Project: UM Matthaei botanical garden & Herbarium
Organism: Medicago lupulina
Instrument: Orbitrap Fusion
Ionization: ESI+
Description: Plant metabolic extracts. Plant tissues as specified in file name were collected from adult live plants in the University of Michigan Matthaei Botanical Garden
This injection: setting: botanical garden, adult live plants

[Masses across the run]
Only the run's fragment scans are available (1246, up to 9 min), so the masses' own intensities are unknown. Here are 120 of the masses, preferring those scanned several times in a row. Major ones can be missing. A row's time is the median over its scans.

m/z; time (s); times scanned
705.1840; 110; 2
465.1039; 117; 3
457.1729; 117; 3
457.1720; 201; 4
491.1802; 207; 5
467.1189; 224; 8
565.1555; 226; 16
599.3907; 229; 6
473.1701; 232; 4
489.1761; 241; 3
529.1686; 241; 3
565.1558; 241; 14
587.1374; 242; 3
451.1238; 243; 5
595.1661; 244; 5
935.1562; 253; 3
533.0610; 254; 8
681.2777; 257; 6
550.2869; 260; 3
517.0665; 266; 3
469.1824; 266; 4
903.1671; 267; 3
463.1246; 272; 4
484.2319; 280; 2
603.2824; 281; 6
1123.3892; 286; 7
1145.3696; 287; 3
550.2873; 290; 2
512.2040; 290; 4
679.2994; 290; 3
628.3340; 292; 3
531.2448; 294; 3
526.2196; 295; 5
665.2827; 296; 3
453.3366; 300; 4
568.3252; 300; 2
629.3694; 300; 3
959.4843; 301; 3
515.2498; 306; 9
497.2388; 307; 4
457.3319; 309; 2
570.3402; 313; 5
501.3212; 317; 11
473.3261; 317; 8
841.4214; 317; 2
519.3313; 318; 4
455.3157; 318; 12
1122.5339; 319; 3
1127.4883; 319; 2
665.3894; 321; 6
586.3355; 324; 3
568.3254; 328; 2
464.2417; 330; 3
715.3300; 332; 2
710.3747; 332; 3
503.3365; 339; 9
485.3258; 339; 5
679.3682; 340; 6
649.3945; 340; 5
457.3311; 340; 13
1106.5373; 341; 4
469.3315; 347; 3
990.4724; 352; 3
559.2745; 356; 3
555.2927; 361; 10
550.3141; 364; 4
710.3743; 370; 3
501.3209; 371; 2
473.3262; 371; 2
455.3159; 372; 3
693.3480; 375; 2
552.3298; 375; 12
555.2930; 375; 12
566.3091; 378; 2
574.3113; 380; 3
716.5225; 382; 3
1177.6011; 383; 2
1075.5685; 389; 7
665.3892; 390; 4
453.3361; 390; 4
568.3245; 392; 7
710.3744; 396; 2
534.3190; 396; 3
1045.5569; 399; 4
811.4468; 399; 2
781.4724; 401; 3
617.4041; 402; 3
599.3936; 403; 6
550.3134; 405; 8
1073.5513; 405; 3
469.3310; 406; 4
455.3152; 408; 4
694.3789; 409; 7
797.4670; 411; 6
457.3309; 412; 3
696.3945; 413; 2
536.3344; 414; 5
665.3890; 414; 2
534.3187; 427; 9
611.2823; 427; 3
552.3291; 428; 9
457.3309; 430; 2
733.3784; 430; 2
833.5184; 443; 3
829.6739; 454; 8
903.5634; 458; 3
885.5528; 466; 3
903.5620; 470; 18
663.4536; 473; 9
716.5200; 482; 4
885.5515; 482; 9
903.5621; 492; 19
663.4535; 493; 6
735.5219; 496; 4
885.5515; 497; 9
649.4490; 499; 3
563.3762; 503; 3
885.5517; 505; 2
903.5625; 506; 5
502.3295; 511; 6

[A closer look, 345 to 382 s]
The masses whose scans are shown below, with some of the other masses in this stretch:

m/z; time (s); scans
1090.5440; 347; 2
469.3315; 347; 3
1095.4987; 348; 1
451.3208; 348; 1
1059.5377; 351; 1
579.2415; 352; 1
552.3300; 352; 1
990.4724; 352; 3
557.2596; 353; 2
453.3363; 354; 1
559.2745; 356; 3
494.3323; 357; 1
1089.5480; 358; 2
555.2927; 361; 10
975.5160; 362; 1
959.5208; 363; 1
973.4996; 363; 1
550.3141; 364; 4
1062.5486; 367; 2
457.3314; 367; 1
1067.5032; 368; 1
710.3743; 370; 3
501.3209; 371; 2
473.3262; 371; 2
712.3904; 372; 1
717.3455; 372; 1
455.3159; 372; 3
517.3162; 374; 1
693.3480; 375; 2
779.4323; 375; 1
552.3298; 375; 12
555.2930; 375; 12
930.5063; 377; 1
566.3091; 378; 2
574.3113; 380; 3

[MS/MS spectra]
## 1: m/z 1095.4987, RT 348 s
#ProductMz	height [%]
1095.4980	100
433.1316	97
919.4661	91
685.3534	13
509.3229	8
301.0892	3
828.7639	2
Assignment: Ion C52H80NaO23+, likely [M+Na]+ of C52H80O23; structure open.
Possible structures for C52H80O23 [M+Na]+ (probability):
CC1OC(OC2C(OC(=O)C34CCC(C)(C)CC3C3=CCC5C6(C)CC(O)C(OC7OC(C(=O)O)C(O)C(O)C7O)C(C)(C=O)C6CCC5(C)C3(C)CC4)OCC(O)C2O)C(O)C(O)C1OC1OCC(O)C(O)C1O: 0.16
CC1OC(OC2C(OC(=O)C34CCC(C)(C)CC3C3=CCC5C6(C)CCC(OC7OC(C(=O)O)C(O)C(O)C7O)C(C)(C=O)C6CCC5(C)C3(C)CC4O)OCC(O)C2O)C(O)C(O)C1OC1OCC(O)C(O)C1O (in silico): 0.05
other: 0.79
Peaks:
m/z 433.1316 C16H26NaO12+
m/z 919.4661 C46H72NaO17+
m/z 1095.4980 C52H80NaO23+ (precursor)

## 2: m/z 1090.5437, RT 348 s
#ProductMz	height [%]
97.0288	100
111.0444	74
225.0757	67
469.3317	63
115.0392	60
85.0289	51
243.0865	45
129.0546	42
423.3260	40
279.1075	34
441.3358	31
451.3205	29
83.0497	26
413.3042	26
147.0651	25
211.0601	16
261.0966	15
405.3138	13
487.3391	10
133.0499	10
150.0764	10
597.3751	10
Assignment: Appears at about the same time as scan 1, and the two masses fit one molecule, C52H80O23, as [M+Na]+ there and [M+NH4]+ here. [M+NH4]+ of C52H80O23; a weak lead is CC1OC(OC2C(OC(=O)C34CCC(C)(C)CC3C3=CCC5C6(C)CC(O)C(OC7OC(C(=O)O)C(O)C(O)C7O)C(C)(C=O)C6CCC5(C)C3(C)CC4)OCC(O)C2O)C(O)C(O)C1OC1OCC(O)C(O)C1O or something close to it.
Possible structures for C52H80O23 [M+NH4]+ (probability):
CC1OC(OC2C(OC(=O)C34CCC(C)(C)CC3C3=CCC5C6(C)CC(O)C(OC7OC(C(=O)O)C(O)C(O)C7O)C(C)(C=O)C6CCC5(C)C3(C)CC4)OCC(O)C2O)C(O)C(O)C1OC1OCC(O)C(O)C1O: 0.15
other: 0.85
Peaks:
m/z 83.0497 C5H7O+
m/z 85.0289 C4H5O2+
m/z 97.0288 C5H5O2+
m/z 111.0444 C6H7O2+
m/z 115.0392 C5H7O3+
m/z 129.0546 C6H9O3+
m/z 133.0499 C5H9O4+
m/z 147.0651 C6H11O4+
m/z 150.0764 C5H12NO4+
m/z 211.0601 C10H11O5+
m/z 225.0757 C11H13O5+
m/z 243.0865 C11H15O6+
m/z 261.0966 C11H17O7+
m/z 279.1075 C11H19O8+
m/z 405.3138 C29H41O+
m/z 413.3042 C27H41O3+
m/z 423.3260 C29H43O2+
m/z 441.3358 C29H45O3+
m/z 451.3205 C30H43O3+
m/z 469.3317 C30H45O4+
m/z 487.3391 C37H43+

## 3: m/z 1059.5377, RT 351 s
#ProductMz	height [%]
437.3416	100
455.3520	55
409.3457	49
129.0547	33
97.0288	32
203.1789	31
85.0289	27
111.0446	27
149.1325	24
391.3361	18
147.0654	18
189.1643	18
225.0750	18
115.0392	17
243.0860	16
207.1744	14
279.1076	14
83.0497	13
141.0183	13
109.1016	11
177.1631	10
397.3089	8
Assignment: Ion C52H83O22+, likely [M+H]+ of C52H82O22; structure open.
Peaks:
m/z 83.0497 C5H7O+
m/z 85.0289 C4H5O2+
m/z 97.0288 C5H5O2+
m/z 109.1016 C8H13+
m/z 111.0446 C6H7O2+
m/z 115.0392 C5H7O3+
m/z 129.0547 C6H9O3+
m/z 141.0183 C6H5O4+
m/z 147.0654 C6H11O4+
m/z 149.1325 C11H17+
m/z 177.1631 C13H21+
m/z 189.1643 C14H21+
m/z 203.1789 C15H23+
m/z 207.1744 C14H23O+
m/z 225.0750 C11H13O5+
m/z 243.0860 C11H15O6+
m/z 279.1076 C11H19O8+
m/z 391.3361 C29H43+
m/z 397.3089 C27H41O2+
m/z 409.3457 C29H45O+
m/z 437.3416 C30H45O2+
m/z 455.3520 C30H47O3+

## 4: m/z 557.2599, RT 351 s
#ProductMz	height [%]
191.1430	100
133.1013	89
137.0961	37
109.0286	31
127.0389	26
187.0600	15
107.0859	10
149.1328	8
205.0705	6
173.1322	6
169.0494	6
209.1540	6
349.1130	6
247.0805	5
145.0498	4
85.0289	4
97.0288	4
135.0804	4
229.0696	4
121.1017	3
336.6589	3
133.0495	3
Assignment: Ion formula C27H41O12+; adduct and structure open.
Peaks:
m/z 85.0289 C4H5O2+
m/z 97.0288 C5H5O2+
m/z 107.0859 C8H11+
m/z 109.0286 C6H5O2+
m/z 127.0389 C6H7O3+
m/z 133.1013 C10H13+
m/z 137.0961 C9H13O+
m/z 145.0498 C6H9O4+
m/z 149.1328 C11H17+
m/z 169.0494 C8H9O4+
m/z 173.1322 C13H17+
m/z 187.0600 C8H11O5+
m/z 191.1430 C13H19O+
m/z 205.0705 C8H13O6+
m/z 209.1540 C13H21O2+
m/z 247.0805 C10H15O7+
m/z 349.1130 C14H21O10+

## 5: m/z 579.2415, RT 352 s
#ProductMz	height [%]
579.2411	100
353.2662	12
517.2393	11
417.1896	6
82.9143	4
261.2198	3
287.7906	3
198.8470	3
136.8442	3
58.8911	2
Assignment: Best ion formula, uncertain: C27H40NaO12+.

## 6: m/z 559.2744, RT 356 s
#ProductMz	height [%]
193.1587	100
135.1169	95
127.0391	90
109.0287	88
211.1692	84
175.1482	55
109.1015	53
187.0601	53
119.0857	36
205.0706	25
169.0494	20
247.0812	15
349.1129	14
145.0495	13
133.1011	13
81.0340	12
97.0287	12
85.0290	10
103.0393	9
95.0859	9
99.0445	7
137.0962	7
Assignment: Ion C27H43O12+, likely [M+H]+ of C27H42O12; structure open.
Peaks:
m/z 81.0340 C5H5O+
m/z 85.0290 C4H5O2+
m/z 95.0859 C7H11+
m/z 97.0287 C5H5O2+
m/z 99.0445 C5H7O2+
m/z 103.0393 C4H7O3+
m/z 109.0287 C6H5O2+
m/z 109.1015 C8H13+
m/z 119.0857 C9H11+
m/z 127.0391 C6H7O3+
m/z 133.1011 C10H13+
m/z 135.1169 C10H15+
m/z 137.0962 C9H13O+
m/z 145.0495 C6H9O4+
m/z 169.0494 C8H9O4+
m/z 175.1482 C13H19+
m/z 187.0601 C8H11O5+
m/z 193.1587 C13H21O+
m/z 205.0706 C8H13O6+
m/z 211.1692 C13H23O2+
m/z 247.0812 C10H15O7+
m/z 349.1129 C14H21O10+

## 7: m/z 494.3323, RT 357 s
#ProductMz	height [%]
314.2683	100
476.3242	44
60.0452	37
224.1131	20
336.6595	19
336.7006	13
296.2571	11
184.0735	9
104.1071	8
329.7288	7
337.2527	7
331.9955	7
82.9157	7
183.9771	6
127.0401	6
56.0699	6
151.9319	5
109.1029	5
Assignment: Ion C24H48NO9+, likely [M+H]+ of C24H47NO9; structure open. This scan alone may not settle the call.
Peaks:
m/z 60.0452 C2H6NO+
m/z 104.1071 C5H14NO+
m/z 127.0401 C6H7O3+
m/z 224.1131 C8H18NO6+
m/z 314.2683 C18H36NO3+
m/z 476.3242 C24H46NO8+ (loss of H2O)

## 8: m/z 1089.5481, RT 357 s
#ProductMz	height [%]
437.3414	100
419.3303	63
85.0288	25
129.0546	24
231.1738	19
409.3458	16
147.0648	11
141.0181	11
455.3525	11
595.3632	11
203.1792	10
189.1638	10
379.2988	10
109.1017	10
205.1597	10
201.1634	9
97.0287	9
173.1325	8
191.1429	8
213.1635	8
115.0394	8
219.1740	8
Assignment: Ion C53H85O23+, likely [M+H]+ of C53H84O23; structure open.
Peaks:
m/z 85.0288 C4H5O2+
m/z 97.0287 C5H5O2+
m/z 109.1017 C8H13+
m/z 115.0394 C5H7O3+
m/z 129.0546 C6H9O3+
m/z 141.0181 C6H5O4+
m/z 147.0648 C6H11O4+
m/z 173.1325 C13H17+
m/z 189.1638 C14H21+
m/z 191.1429 C13H19O+
m/z 201.1634 C15H21+
m/z 203.1792 C15H23+
m/z 205.1597 C14H21O+
m/z 213.1635 C16H21+
m/z 219.1740 C15H23O+
m/z 231.1738 C16H23O+
m/z 379.2988 C27H39O+
m/z 409.3458 C29H45O+
m/z 419.3303 C30H43O+
m/z 437.3414 C30H45O2+
m/z 455.3525 C30H47O3+

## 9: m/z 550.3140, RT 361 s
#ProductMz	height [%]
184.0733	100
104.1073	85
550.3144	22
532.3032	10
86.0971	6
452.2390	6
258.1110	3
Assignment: Ion formula C26H49NO9P+; adduct and structure open. Likely class: Glycerophospholipids.
Peaks:
m/z 86.0971 C5H12N+
m/z 104.1073 C5H14NO+
m/z 184.0733 C5H15NO4P+
m/z 532.3032 C26H47NO8P+ (loss of H2O)
m/z 550.3144 C26H49NO9P+ (precursor)

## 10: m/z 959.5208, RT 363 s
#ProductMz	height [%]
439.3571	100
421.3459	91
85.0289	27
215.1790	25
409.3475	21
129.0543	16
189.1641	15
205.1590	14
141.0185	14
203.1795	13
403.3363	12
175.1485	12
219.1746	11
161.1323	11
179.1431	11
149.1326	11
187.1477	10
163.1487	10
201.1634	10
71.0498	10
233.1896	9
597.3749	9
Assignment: Ion C48H79O19+, likely [M+H]+ of C48H78O19; structure open.
Possible structures for C48H78O19 [M+H]+ (probability):
CC1OC(OC2C(OC3C(OC4CCC5(C)C(CCC6(C)C5CC=C5C7CC(C)(CO)CC(O)C7(C)CCC56C)C4(C)CO)OC(C(=O)O)C(O)C3O)OC(CO)C(O)C2O)C(O)C(O)C1O: 0.20
soyasaponin A3, CC1OC(OC2C(OC3C(OC4CCC5(C)C(CCC6(C)C5CC=C5C7CC(C)(C)C(O)C(O)C7(C)CCC56C)C4(C)CO)OC(C(=O)O)C(O)C3O)OC(CO)C(O)C2O)C(O)C(O)C1O: 0.10
other: 0.70
Peaks:
m/z 71.0498 C4H7O+
m/z 85.0289 C4H5O2+
m/z 129.0543 C6H9O3+
m/z 141.0185 C6H5O4+
m/z 149.1326 C11H17+
m/z 161.1323 C12H17+
m/z 163.1487 C12H19+
m/z 175.1485 C13H19+
m/z 179.1431 C12H19O+
m/z 187.1477 C14H19+
m/z 189.1641 C14H21+
m/z 201.1634 C15H21+
m/z 203.1795 C15H23+
m/z 205.1590 C14H21O+
m/z 215.1790 C16H23+
m/z 219.1746 C15H23O+
m/z 233.1896 C16H25O+
m/z 403.3363 C30H43+
m/z 409.3475 C29H45O+
m/z 421.3459 C30H45O+
m/z 439.3571 C30H47O2+

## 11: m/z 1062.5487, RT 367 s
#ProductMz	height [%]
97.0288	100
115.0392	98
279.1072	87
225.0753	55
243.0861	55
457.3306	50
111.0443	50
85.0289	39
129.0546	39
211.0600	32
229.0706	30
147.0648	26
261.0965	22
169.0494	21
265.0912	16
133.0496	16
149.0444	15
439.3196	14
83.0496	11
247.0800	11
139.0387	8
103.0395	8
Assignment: Ion C51H84NO22+, likely [M+NH4]+ of C51H80O22; structure open.
Peaks:
m/z 83.0496 C5H7O+
m/z 85.0289 C4H5O2+
m/z 97.0288 C5H5O2+
m/z 103.0395 C4H7O3+
m/z 111.0443 C6H7O2+
m/z 115.0392 C5H7O3+
m/z 129.0546 C6H9O3+
m/z 133.0496 C5H9O4+
m/z 139.0387 C7H7O3+
m/z 147.0648 C6H11O4+
m/z 149.0444 C5H9O5+
m/z 169.0494 C8H9O4+
m/z 211.0600 C10H11O5+
m/z 225.0753 C11H13O5+
m/z 229.0706 C10H13O6+
m/z 243.0861 C11H15O6+
m/z 261.0965 C11H17O7+
m/z 265.0912 C10H17O8+
m/z 279.1072 C11H19O8+
m/z 439.3196 C29H43O3+
m/z 457.3306 C29H45O4+

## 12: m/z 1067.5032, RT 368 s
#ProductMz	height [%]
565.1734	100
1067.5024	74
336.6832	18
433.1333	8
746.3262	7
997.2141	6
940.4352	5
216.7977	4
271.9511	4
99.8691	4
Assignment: Appears at about the same time as scan 11, and the two masses fit one molecule, C51H80O22, as [M+NH4]+ there and [M+Na]+ here. The ion is then C51H80NaO22+.

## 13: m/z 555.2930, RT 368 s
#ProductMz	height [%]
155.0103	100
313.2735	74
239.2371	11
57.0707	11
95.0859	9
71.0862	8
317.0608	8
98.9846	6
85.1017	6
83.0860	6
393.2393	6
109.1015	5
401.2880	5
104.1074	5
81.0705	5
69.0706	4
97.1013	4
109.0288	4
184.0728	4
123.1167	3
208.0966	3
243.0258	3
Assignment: Likely the lipid LPI 16:0 (C25H49O12P, [M+H-H2O]+).
Peaks:
m/z 57.0707 C4H9+
m/z 69.0706 C5H9+
m/z 71.0862 C5H11+
m/z 81.0705 C6H9+
m/z 83.0860 C6H11+
m/z 85.1017 C6H13+
m/z 95.0859 C7H11+
m/z 97.1013 C7H13+
m/z 98.9846 H4O4P+
m/z 109.1015 C8H13+
m/z 155.0103 C3H8O5P+
m/z 239.2371 C16H31O+
m/z 313.2735 C19H37O3+
m/z 393.2393 C19H38O6P+

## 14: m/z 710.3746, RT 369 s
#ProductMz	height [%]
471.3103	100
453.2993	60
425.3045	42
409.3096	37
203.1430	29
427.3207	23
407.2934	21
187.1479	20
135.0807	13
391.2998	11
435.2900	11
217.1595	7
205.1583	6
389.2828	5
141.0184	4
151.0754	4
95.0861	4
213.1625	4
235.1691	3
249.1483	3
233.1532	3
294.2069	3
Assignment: Ion C36H56NO13+, likely [M+NH4]+ of C36H52O13; structure open.
Peaks:
m/z 95.0861 C7H11+
m/z 135.0807 C9H11O+
m/z 141.0184 C6H5O4+
m/z 151.0754 C9H11O2+
m/z 187.1479 C14H19+
m/z 203.1430 C14H19O+
m/z 205.1583 C14H21O+
m/z 217.1595 C15H21O+
m/z 389.2828 C28H37O+
m/z 391.2998 C28H39O+
m/z 407.2934 C28H39O2+
m/z 409.3096 C28H41O2+
m/z 425.3045 C28H41O3+
m/z 427.3207 C28H43O3+
m/z 435.2900 C29H39O3+
m/z 453.2993 C29H41O4+
m/z 471.3103 C29H43O5+

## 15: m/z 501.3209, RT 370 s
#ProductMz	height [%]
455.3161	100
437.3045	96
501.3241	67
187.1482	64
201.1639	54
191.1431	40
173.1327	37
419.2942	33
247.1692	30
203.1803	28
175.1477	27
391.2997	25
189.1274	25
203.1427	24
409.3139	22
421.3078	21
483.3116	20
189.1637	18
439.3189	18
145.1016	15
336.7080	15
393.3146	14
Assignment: Ion C30H45O6+, likely [M+H]+ of C30H44O6; structure open.
Peaks:
m/z 145.1016 C11H13+
m/z 173.1327 C13H17+
m/z 175.1477 C13H19+
m/z 187.1482 C14H19+
m/z 189.1274 C13H17O+
m/z 189.1637 C14H21+
m/z 191.1431 C13H19O+
m/z 201.1639 C15H21+
m/z 203.1427 C14H19O+
m/z 203.1803 C15H23+
m/z 247.1692 C16H23O2+
m/z 391.2997 C28H39O+
m/z 393.3146 C28H41O+
m/z 419.2942 C29H39O2+
m/z 437.3045 C29H41O3+ (loss of CH2O2 + H2O)
m/z 455.3161 C29H43O4+ (loss of CH2O2)
m/z 483.3116 C30H43O5+ (loss of H2O)
m/z 501.3241 C30H45O6+ (precursor)

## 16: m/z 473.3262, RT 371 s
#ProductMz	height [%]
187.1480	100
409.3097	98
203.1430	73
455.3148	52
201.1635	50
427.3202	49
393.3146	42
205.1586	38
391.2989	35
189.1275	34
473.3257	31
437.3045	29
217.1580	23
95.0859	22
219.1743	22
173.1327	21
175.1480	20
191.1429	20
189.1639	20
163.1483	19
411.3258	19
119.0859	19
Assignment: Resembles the [M+H]+ spectrum of Platanic acid (CC(=O)C1CCC2(C(=O)O)CCC3(C)C(CCC4C5(C)CCC(O)C(C)(C)C5CCC43C)C12, m/z 459.3469); the precursor differs by +O -H2. Ion C29H45O5+, neutral C29H44O5. The scaffold is a hypothesis.
Peaks:
m/z 95.0859 C7H11+
m/z 119.0859 C9H11+
m/z 163.1483 C12H19+
m/z 173.1327 C13H17+
m/z 175.1480 C13H19+
m/z 187.1480 C14H19+
m/z 189.1275 C13H17O+
m/z 189.1639 C14H21+
m/z 191.1429 C13H19O+
m/z 201.1635 C15H21+
m/z 203.1430 C14H19O+
m/z 205.1586 C14H21O+
m/z 217.1580 C15H21O+
m/z 391.2989 C28H39O+
m/z 409.3097 C28H41O2+ (loss of CH2O2 + H2O)
m/z 427.3202 C28H43O3+ (loss of CH2O2)
m/z 437.3045 C29H41O3+ (loss of 2 H2O)
m/z 455.3148 C29H43O4+ (loss of H2O)
m/z 473.3257 C29H45O5+ (precursor)

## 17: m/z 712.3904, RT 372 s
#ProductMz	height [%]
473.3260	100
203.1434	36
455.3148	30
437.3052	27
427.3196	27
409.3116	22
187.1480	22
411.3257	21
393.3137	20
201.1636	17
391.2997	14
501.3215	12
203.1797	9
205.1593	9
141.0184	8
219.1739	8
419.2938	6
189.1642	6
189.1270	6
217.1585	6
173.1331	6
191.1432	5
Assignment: Ion C36H58NO13+, likely [M+NH4]+ of C36H54O13; structure open.
Peaks:
m/z 141.0184 C6H5O4+
m/z 173.1331 C13H17+
m/z 187.1480 C14H19+
m/z 189.1270 C13H17O+
m/z 189.1642 C14H21+
m/z 191.1432 C13H19O+
m/z 201.1636 C15H21+
m/z 203.1434 C14H19O+
m/z 203.1797 C15H23+
m/z 205.1593 C14H21O+
m/z 217.1585 C15H21O+
m/z 219.1739 C15H23O+
m/z 391.2997 C28H39O+
m/z 409.3116 C28H41O2+
m/z 411.3257 C28H43O2+
m/z 427.3196 C28H43O3+
m/z 437.3052 C29H41O3+
m/z 455.3148 C29H43O4+
m/z 473.3260 C29H45O5+
m/z 501.3215 C30H45O6+

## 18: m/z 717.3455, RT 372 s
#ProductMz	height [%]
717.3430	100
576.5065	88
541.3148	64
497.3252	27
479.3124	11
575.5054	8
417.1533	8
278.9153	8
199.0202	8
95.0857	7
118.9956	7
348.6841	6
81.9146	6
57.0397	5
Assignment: Elutes with scan 17, and the two masses fit one molecule, C36H54O13, as [M+NH4]+ there and [M+Na]+ here. The ion is then C36H54NaO13+.
Peaks:
m/z 95.0857 C7H11+
m/z 479.3124 C29H44NaO4+
m/z 541.3148 C30H46NaO7+
m/z 717.3430 C36H54NaO13+ (precursor)

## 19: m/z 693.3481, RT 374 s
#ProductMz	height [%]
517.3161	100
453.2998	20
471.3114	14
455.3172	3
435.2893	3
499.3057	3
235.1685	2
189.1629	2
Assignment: Elutes with scan 14, and together they fit one molecule, C36H52O13, as [M+NH4]+ there and [M+H]+ here. The ion is then C36H53O13+.
Peaks:
m/z 453.2998 C29H41O4+
m/z 471.3114 C29H43O5+
m/z 517.3161 C30H45O7+

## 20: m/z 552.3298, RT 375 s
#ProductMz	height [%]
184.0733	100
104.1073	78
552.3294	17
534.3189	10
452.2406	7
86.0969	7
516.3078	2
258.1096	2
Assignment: A weak lead: LPC 18:2;O2, C26H50NO9P, [M+H]+.
Peaks:
m/z 86.0969 C5H12N+
m/z 104.1073 C5H14NO+
m/z 184.0733 C5H15NO4P+
m/z 452.2406 C20H39NO8P+
m/z 534.3189 C26H49NO8P+ (loss of H2O)
m/z 552.3294 C26H51NO9P+ (precursor)

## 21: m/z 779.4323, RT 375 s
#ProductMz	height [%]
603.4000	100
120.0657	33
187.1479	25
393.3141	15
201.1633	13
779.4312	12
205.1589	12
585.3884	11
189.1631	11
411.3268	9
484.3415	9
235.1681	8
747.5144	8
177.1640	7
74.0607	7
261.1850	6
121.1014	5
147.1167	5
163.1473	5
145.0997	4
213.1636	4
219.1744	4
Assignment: Losses from the precursor: C6H8O6 to 603.4000. Small ions: 121.1014 C9H13+, 120.0657 C4H10NO3+, 74.0607 C3H8NO+.

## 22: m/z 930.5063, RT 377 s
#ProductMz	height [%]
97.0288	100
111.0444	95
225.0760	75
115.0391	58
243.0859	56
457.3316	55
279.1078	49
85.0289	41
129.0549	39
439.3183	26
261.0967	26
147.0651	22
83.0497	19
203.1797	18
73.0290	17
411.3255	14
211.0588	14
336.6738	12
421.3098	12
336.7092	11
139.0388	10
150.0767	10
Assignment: Ion C46H76NO18+, likely [M+NH4]+ of C46H72O18; structure open. Likely class: Prenol lipids.
Possible structures for C46H72O18 [M+NH4]+ (probability):
CC1OC(OC2C(OC(=O)C34CCC(C)(C)CC3C3=CCC5C6(C)CC(O)C(O)C(C)(C(=O)O)C6CCC5(C)C3(C)CC4)OCC(O)C2O)C(O)C(O)C1OC1OCC(O)C(O)C1O: 0.22
other: 0.78
Peaks:
m/z 73.0290 C3H5O2+
m/z 83.0497 C5H7O+
m/z 85.0289 C4H5O2+
m/z 97.0288 C5H5O2+
m/z 111.0444 C6H7O2+
m/z 115.0391 C5H7O3+
m/z 129.0549 C6H9O3+
m/z 139.0388 C7H7O3+
m/z 147.0651 C6H11O4+
m/z 150.0767 C5H12NO4+
m/z 203.1797 C15H23+
m/z 225.0760 C11H13O5+
m/z 243.0859 C11H15O6+
m/z 261.0967 C11H17O7+
m/z 279.1078 C11H19O8+
m/z 411.3255 C28H43O2+
m/z 421.3098 C29H41O2+
m/z 457.3316 C29H45O4+

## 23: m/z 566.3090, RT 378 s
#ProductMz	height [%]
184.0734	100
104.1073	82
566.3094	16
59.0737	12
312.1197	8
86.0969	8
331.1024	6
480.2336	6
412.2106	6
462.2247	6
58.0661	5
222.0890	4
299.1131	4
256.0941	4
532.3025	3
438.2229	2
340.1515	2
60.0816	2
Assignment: Best ion formula, uncertain: C26H49NO10P+.
Peaks:
m/z 58.0661 C3H8N+
m/z 86.0969 C5H12N+
m/z 104.1073 C5H14NO+
m/z 184.0734 C5H15NO4P+
m/z 222.0890 C8H17NO4P+
m/z 299.1131 C14H19O7+
m/z 312.1197 C11H23NO7P+
m/z 412.2106 C17H35NO8P+
m/z 462.2247 C21H37NO8P+
m/z 566.3094 C26H49NO10P+ (precursor)

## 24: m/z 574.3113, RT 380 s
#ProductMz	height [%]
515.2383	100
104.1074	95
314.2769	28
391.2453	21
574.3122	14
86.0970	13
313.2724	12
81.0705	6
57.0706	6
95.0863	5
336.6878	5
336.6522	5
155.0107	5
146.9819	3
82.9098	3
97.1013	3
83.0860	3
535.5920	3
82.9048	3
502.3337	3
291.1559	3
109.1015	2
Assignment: Appears at about the same time as scan 20, and the two masses fit one molecule, C26H50NO9P, as [M+H]+ there and [M+Na]+ here. A weak lead: LPC 18:2;O2, C26H50NO9P, [M+Na]+.
Peaks:
m/z 57.0706 C4H9+
m/z 81.0705 C6H9+
m/z 86.0970 C5H12N+
m/z 95.0863 C7H11+
m/z 104.1074 C5H14NO+
m/z 391.2453 C21H36NaO5+
m/z 515.2383 C23H41NaO9P+ (loss of C3H9N)
m/z 574.3122 C26H50NNaO9P+ (precursor)

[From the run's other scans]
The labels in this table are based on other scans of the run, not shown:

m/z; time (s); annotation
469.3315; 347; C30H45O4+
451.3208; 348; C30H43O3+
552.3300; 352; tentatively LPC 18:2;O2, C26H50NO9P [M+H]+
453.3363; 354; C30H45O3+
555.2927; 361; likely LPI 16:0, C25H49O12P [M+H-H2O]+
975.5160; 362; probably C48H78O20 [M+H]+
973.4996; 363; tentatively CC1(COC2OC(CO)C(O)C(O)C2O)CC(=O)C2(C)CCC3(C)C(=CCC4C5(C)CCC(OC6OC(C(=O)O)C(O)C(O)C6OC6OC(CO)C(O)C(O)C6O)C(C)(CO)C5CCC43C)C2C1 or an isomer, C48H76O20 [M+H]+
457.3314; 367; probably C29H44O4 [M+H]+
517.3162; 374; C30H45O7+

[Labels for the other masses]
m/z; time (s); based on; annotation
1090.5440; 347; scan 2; tentatively CC1OC(OC2C(OC(=O)C34CCC(C)(C)CC3C3=CCC5C6(C)CC(O)C(OC7OC(C(=O)O)C(O)C(O)C7O)C(C)(C=O)C6CCC5(C)C3(C)CC4)OCC(O)C2O)C(O)C(O)C1OC1OCC(O)C(O)C1O or an isomer, C52H80O23 [M+NH4]+
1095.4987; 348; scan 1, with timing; probably [M+Na]+ of the molecule that gives 1090.5440 (C52H80O23)
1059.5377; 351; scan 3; probably C52H82O22 [M+H]+
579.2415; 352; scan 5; tentatively C27H40NaO12+
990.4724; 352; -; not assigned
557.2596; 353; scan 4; C27H41O12+
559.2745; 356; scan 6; probably C27H42O12 [M+H]+
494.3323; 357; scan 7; probably C24H47NO9 [M+H]+
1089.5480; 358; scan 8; probably C53H84O23 [M+H]+
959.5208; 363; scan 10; probably C48H78O19 [M+H]+
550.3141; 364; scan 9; C26H49NO9P+
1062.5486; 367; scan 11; probably C51H80O22 [M+NH4]+
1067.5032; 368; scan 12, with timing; probably [M+Na]+ of the molecule that gives 1062.5486 (C51H80O22)
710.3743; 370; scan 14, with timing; probably [M+NH4]+ of the molecule that gives 693.3480 (C36H52O13)
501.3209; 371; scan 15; probably C30H44O6 [M+H]+
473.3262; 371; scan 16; probably C29H44O5 [M+H]+
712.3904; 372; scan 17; probably C36H54O13 [M+NH4]+
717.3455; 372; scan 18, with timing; probably [M+Na]+ of the molecule that gives 712.3904 (C36H54O13)
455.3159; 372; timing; probably [M+H-H2O]+ of the molecule that gives 473.3262 (C29H44O5)
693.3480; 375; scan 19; probably C36H52O13 [M+H]+
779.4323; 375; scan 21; not assigned
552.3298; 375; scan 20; tentatively LPC 18:2;O2, C26H50NO9P [M+H]+
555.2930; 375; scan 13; likely LPI 16:0, C25H49O12P [M+H-H2O]+
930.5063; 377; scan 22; probably C46H72O18 [M+NH4]+
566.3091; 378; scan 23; tentatively C26H49NO10P+
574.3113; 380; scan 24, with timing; probably [M+Na]+ of the molecule that gives 552.3298 (tentatively LPC 18:2;O2)

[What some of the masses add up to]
- At 347 s, 2 masses probably come from one molecule, tentatively CC1OC(OC2C(OC(=O)C34CCC(C)(C)CC3C3=CCC5C6(C)CC(O)C(OC7OC(C(=O)O)C(O)C(O)C7O)C(C)(C=O)C6CCC5(C)C3(C)CC4)OCC(O)C2O)C(O)C(O)C1OC1OCC(O)C(O)C1O or an isomer (C52H80O23): 1090.5440 [M+NH4]+ and 1095.4987 [M+Na]+.
- At 367 s, 2 masses probably come from one molecule, C51H80O22: 1062.5486 [M+NH4]+ and 1067.5032 [M+Na]+.
- At 371 s, 2 masses probably come from one molecule, C29H44O5: 473.3262 [M+H]+ and 455.3159 [M+H-H2O]+.
- At 372 s, 2 masses probably come from one molecule, C36H54O13: 712.3904 [M+NH4]+ and 717.3455 [M+Na]+.
- At 375 s, 2 masses probably come from one molecule, C36H52O13: 693.3480 [M+H]+ and 710.3743 [M+NH4]+.
- At 375 s, 2 masses probably come from one molecule, tentatively LPC 18:2;O2 (C26H50NO9P): 552.3298 [M+H]+ and 574.3113 [M+Na]+.